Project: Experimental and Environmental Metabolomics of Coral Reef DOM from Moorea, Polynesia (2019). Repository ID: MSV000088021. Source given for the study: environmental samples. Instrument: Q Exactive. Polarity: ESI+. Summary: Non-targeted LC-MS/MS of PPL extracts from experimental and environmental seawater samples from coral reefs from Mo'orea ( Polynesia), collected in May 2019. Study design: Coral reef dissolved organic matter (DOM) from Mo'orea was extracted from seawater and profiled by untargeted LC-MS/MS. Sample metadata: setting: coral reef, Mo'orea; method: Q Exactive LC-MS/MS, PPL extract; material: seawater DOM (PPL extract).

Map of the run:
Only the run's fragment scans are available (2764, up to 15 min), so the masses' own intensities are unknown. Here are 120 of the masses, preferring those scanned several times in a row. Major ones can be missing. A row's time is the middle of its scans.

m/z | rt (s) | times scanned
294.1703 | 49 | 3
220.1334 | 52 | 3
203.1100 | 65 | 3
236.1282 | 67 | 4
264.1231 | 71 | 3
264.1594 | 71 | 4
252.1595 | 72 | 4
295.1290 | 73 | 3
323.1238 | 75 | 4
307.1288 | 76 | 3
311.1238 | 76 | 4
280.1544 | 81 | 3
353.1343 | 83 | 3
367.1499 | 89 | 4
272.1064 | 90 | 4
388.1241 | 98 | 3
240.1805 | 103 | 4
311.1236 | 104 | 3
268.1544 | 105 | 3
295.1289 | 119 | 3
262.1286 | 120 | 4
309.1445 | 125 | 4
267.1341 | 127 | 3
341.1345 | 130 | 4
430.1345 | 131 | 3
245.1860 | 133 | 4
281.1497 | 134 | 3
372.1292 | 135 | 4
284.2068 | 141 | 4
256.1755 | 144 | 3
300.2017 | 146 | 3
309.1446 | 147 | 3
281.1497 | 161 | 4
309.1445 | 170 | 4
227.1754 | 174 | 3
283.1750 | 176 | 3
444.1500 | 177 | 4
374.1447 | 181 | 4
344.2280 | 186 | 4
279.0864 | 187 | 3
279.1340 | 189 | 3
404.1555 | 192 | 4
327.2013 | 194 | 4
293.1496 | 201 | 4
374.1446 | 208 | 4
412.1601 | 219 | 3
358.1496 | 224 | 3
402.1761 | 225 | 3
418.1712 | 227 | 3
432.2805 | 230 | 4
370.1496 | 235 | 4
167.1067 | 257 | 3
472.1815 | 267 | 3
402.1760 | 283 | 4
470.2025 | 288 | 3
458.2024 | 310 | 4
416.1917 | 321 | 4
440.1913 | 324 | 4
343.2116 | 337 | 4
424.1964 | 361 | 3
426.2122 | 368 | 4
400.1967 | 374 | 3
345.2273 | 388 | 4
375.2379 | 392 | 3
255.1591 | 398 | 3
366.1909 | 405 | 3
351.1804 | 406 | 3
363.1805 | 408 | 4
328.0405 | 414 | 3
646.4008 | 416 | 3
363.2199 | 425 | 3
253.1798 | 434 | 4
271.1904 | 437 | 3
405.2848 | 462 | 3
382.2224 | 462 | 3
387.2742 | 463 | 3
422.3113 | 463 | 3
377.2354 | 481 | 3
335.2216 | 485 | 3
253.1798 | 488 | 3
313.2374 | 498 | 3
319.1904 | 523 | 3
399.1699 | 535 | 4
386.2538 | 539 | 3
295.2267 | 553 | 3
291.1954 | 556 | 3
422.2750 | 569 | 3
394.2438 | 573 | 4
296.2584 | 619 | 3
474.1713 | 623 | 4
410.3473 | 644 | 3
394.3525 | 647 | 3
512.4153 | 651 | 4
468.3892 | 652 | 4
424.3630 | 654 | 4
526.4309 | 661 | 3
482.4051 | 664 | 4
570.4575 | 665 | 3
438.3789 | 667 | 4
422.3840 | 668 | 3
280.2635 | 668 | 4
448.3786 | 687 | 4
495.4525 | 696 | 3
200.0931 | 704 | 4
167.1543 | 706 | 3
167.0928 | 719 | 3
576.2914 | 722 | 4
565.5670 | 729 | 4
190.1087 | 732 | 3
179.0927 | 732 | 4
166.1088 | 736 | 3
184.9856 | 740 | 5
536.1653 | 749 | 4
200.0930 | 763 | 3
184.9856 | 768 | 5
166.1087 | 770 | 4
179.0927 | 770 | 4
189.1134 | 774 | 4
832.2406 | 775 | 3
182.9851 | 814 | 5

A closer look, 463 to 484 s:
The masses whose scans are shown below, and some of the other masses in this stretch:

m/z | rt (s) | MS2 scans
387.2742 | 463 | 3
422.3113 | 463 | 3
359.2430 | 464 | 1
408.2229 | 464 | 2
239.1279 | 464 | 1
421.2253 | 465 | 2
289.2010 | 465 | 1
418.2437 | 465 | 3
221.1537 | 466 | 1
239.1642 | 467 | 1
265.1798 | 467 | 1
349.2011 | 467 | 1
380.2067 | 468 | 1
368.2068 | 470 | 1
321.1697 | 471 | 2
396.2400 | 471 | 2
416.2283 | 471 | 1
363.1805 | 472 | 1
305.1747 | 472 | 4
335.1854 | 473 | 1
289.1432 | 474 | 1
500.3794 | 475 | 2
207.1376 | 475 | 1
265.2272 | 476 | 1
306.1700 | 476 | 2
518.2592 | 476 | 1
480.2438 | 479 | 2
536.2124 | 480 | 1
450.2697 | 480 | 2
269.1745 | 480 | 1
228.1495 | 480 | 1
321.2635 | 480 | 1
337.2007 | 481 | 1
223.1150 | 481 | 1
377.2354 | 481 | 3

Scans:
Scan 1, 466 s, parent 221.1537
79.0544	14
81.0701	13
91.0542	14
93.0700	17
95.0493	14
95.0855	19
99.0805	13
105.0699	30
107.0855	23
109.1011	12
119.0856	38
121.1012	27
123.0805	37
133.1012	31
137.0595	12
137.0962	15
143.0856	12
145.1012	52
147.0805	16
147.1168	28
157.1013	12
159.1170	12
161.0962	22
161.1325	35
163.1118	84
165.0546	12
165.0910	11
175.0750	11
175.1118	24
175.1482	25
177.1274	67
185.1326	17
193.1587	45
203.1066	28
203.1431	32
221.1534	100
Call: The ion is C14H21O2+.

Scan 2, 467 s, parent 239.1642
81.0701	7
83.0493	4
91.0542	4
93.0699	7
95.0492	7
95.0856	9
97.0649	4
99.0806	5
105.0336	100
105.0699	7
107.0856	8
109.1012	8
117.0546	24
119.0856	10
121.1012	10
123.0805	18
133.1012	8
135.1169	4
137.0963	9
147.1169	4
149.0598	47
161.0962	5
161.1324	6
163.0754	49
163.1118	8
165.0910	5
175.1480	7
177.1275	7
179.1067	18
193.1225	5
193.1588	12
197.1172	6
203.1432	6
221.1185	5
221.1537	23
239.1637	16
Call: The ion is C14H23O3+.

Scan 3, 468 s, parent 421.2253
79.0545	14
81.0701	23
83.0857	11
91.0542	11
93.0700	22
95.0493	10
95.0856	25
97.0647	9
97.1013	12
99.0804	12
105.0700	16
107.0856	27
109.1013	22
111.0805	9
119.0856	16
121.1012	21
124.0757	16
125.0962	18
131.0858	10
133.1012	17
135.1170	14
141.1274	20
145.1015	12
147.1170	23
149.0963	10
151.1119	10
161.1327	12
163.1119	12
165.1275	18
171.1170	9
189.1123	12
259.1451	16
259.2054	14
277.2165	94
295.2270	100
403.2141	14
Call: Neutral losses: H2O to 403.2141. Fragments with one fitting formula: 147.1170 C11H15+, 107.0856 C8H11+, 95.0856 C7H11+, 93.0700 C7H9+, 81.0701 C6H9+. Formula candidates: C22H34N2O4P+, score 0.62; C20H37O7S+, score 0.33. Top candidate: [M+H]+ of C22H33N2O4P.

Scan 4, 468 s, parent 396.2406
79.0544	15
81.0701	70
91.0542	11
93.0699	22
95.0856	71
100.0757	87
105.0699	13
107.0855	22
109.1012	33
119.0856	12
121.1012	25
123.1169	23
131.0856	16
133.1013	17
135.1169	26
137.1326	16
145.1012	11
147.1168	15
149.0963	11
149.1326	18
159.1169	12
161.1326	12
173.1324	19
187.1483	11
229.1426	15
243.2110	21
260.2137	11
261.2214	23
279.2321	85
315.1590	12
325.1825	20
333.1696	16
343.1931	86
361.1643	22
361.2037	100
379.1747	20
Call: The ion is C18H38NO6S+.

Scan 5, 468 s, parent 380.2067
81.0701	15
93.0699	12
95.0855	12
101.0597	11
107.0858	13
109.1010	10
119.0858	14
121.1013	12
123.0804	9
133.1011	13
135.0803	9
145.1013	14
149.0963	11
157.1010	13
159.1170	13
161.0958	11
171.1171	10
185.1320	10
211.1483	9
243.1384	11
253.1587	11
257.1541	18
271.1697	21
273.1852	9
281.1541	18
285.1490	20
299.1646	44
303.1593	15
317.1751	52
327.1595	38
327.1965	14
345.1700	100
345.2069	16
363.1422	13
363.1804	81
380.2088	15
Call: Likely formula C20H26O6 ([M+NH4]+, ion C20H30NO6+).

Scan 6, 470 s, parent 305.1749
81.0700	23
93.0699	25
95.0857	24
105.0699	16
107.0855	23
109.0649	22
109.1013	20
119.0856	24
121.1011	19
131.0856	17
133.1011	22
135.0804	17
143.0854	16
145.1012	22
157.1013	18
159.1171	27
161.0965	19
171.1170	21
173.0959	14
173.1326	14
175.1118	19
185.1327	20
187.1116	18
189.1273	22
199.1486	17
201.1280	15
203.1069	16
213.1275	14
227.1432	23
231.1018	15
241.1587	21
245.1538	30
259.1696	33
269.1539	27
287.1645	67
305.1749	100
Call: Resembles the [M+H]+ spectrum of parthenolide (C=C1C(=O)OC2C1CCC(C)=CCCC1(C)OC21, m/z 249.1485); the precursor differs by +C3H4O. (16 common, 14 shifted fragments) Ion C18H25O4+, neutral C18H24O4. The scaffold is a hypothesis.

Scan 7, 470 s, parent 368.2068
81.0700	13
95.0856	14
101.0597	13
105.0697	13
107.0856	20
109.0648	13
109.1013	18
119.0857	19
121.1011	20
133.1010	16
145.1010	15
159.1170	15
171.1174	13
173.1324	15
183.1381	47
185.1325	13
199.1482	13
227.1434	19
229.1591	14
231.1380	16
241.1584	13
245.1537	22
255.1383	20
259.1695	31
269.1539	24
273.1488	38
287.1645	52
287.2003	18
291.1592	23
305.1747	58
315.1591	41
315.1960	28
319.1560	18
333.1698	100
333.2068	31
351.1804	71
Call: Likely formula C19H26O6 ([M+NH4]+, ion C19H30NO6+).

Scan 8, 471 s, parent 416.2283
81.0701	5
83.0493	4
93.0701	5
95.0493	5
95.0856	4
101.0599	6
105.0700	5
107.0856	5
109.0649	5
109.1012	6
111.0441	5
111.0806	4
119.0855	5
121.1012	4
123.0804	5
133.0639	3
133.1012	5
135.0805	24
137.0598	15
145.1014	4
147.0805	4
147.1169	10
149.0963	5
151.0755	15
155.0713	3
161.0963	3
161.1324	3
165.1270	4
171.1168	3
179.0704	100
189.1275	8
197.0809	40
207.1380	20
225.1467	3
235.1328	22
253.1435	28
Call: Likely formula C20H30O8 ([M+NH4]+, ion C20H34NO8+). This scan alone may not settle the call.

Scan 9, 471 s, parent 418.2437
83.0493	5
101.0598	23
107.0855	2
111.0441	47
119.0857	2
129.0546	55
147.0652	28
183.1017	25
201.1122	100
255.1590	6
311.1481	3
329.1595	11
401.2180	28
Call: The ion is C20H36NO8+.

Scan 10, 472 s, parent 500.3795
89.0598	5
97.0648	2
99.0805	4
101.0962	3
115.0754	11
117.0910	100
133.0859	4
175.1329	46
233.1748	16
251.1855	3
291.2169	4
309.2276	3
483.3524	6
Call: [M+NH4]+ of C24H50O9, probably PPG (8), CC(O)COC(C)COC(C)COC(C)COC(C)COC(C)COC(C)COC(C)CO. Likely class: Organooxygen compounds.
Ranked candidates for C24H50O9 [M+NH4]+:
PPG (8), CC(O)COC(C)COC(C)COC(C)COC(C)COC(C)COC(C)COC(C)CO: 77%
OCCCOCCCOCCCOCCCOCCCOCCCOCCCOCCCO: 5%
CC(O)COC(C)COC(C)COC(C)COCC(C)OCC(C)OCC(C)OCC(C)O: 4%
not listed: 14%

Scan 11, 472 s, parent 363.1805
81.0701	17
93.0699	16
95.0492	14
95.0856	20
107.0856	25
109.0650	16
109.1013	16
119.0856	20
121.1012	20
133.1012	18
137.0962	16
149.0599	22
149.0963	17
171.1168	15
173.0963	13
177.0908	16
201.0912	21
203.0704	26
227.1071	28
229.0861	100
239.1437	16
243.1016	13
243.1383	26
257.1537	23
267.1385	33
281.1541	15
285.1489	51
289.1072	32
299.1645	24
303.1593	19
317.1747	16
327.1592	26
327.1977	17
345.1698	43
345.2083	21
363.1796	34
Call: Comes out with scan 5, and the two masses fit one molecule, C20H26O6, as [M+NH4]+ there and [M+H]+ here. So this ion is probably C20H27O6+.

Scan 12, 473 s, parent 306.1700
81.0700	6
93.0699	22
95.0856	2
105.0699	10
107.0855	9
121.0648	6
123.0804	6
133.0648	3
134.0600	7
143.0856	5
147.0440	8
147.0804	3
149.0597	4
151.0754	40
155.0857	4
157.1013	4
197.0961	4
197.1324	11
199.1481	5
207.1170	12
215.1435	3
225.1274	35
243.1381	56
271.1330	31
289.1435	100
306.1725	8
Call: Likely formula C17H20O4 ([M+NH4]+, ion C17H24NO4+).

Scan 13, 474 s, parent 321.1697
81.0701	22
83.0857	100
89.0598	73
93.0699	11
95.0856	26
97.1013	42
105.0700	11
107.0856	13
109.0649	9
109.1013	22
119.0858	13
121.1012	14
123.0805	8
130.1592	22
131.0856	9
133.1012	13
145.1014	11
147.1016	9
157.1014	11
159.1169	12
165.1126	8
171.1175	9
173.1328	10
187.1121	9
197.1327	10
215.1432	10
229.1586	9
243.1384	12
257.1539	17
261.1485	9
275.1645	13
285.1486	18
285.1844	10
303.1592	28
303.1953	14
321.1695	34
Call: Likely formula C18H24O5 ([M+H]+, ion C18H25O5+).

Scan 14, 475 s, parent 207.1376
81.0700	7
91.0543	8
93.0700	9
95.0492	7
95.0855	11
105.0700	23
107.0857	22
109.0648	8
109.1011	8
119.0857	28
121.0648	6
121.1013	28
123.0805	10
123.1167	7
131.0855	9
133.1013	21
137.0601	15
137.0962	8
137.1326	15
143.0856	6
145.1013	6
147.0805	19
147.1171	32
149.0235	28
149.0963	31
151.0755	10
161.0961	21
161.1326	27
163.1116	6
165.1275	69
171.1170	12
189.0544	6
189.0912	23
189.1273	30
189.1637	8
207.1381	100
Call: The ion is C13H19O2+.
Ranked candidates for C13H18O2 [M+H]+:
4-Oxo-b-ionone, CC(=O)C=CC1=C(C)C(=O)CCC1(C)C: 11%
3,5,5-trimethyl-4-[(E)-3-oxobut-1-enyl]cyclohex-2-en-1-one, CC(=O)C=CC1C(C)=CC(=O)CC1(C)C: 6%
not listed: 83%

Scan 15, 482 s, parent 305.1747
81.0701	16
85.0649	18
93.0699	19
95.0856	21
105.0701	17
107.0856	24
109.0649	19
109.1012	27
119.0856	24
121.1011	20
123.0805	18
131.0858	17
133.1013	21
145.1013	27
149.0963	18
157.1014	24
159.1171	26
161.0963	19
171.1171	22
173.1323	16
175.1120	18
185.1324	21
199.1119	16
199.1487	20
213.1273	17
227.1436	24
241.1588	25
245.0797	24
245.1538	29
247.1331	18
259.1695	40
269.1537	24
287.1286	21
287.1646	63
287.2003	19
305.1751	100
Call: Level 3: related to the [M+H]+ ion of parthenolide, C=C1C(=O)OC2C1CCC(C)=CCCC1(C)OC21, with +C3H4O (+56.0262 Da). 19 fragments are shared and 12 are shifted. So [M+H]+ of C18H24O4. The formula is firmer than the structure.

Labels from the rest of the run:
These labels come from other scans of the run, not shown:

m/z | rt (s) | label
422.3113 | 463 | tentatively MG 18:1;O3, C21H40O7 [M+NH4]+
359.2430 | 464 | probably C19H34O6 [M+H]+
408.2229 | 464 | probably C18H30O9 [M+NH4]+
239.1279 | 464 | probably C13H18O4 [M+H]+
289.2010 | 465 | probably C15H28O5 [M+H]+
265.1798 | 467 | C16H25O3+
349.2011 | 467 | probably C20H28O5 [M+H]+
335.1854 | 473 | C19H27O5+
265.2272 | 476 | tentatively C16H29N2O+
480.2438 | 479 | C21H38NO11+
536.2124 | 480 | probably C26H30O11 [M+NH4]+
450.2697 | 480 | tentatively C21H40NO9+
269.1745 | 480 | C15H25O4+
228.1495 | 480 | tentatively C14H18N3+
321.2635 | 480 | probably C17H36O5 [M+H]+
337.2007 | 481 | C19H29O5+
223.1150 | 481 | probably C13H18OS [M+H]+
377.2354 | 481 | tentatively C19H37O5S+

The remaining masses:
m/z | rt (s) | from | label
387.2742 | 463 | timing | probably [M+H-H2O]+ of the molecule that gives 422.3113 (tentatively MG 18:1;O3)
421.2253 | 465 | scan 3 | unknown
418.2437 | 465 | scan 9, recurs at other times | C20H36NO8+ (perhaps background, or a peak's tail)
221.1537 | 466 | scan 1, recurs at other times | C14H21O2+ (perhaps background, or a peak's tail)
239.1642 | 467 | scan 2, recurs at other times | C14H23O3+ (perhaps background, or a peak's tail)
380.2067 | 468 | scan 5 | probably C20H26O6 [M+NH4]+
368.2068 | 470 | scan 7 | probably C19H26O6 [M+NH4]+
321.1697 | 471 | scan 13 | probably C18H24O5 [M+H]+
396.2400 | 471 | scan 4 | C18H38NO6S+
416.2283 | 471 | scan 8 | probably C20H30O8 [M+NH4]+
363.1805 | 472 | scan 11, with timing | probably [M+H]+ of the molecule that gives 380.2067 (C20H26O6)
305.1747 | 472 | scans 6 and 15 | probably C18H24O4 [M+H]+
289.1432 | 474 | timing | probably [M+H]+ of the molecule that gives 306.1700 (C17H20O4)
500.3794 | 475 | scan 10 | likely PPG (8), C24H50O9 [M+NH4]+, usually a lab contaminant
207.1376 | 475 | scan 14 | C13H19O2+
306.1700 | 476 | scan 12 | probably C17H20O4 [M+NH4]+
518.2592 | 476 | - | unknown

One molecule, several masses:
- At 463 s, 2 masses probably come from one molecule, tentatively MG 18:1;O3 (C21H40O7): 422.3113 [M+NH4]+ and 387.2742 [M+H-H2O]+.
- At 468 s, 2 masses probably come from one molecule, C20H26O6: 380.2067 [M+NH4]+ and 363.1805 [M+H]+.
- At 476 s, 2 masses probably come from one molecule, C17H20O4: 306.1700 [M+NH4]+ and 289.1432 [M+H]+.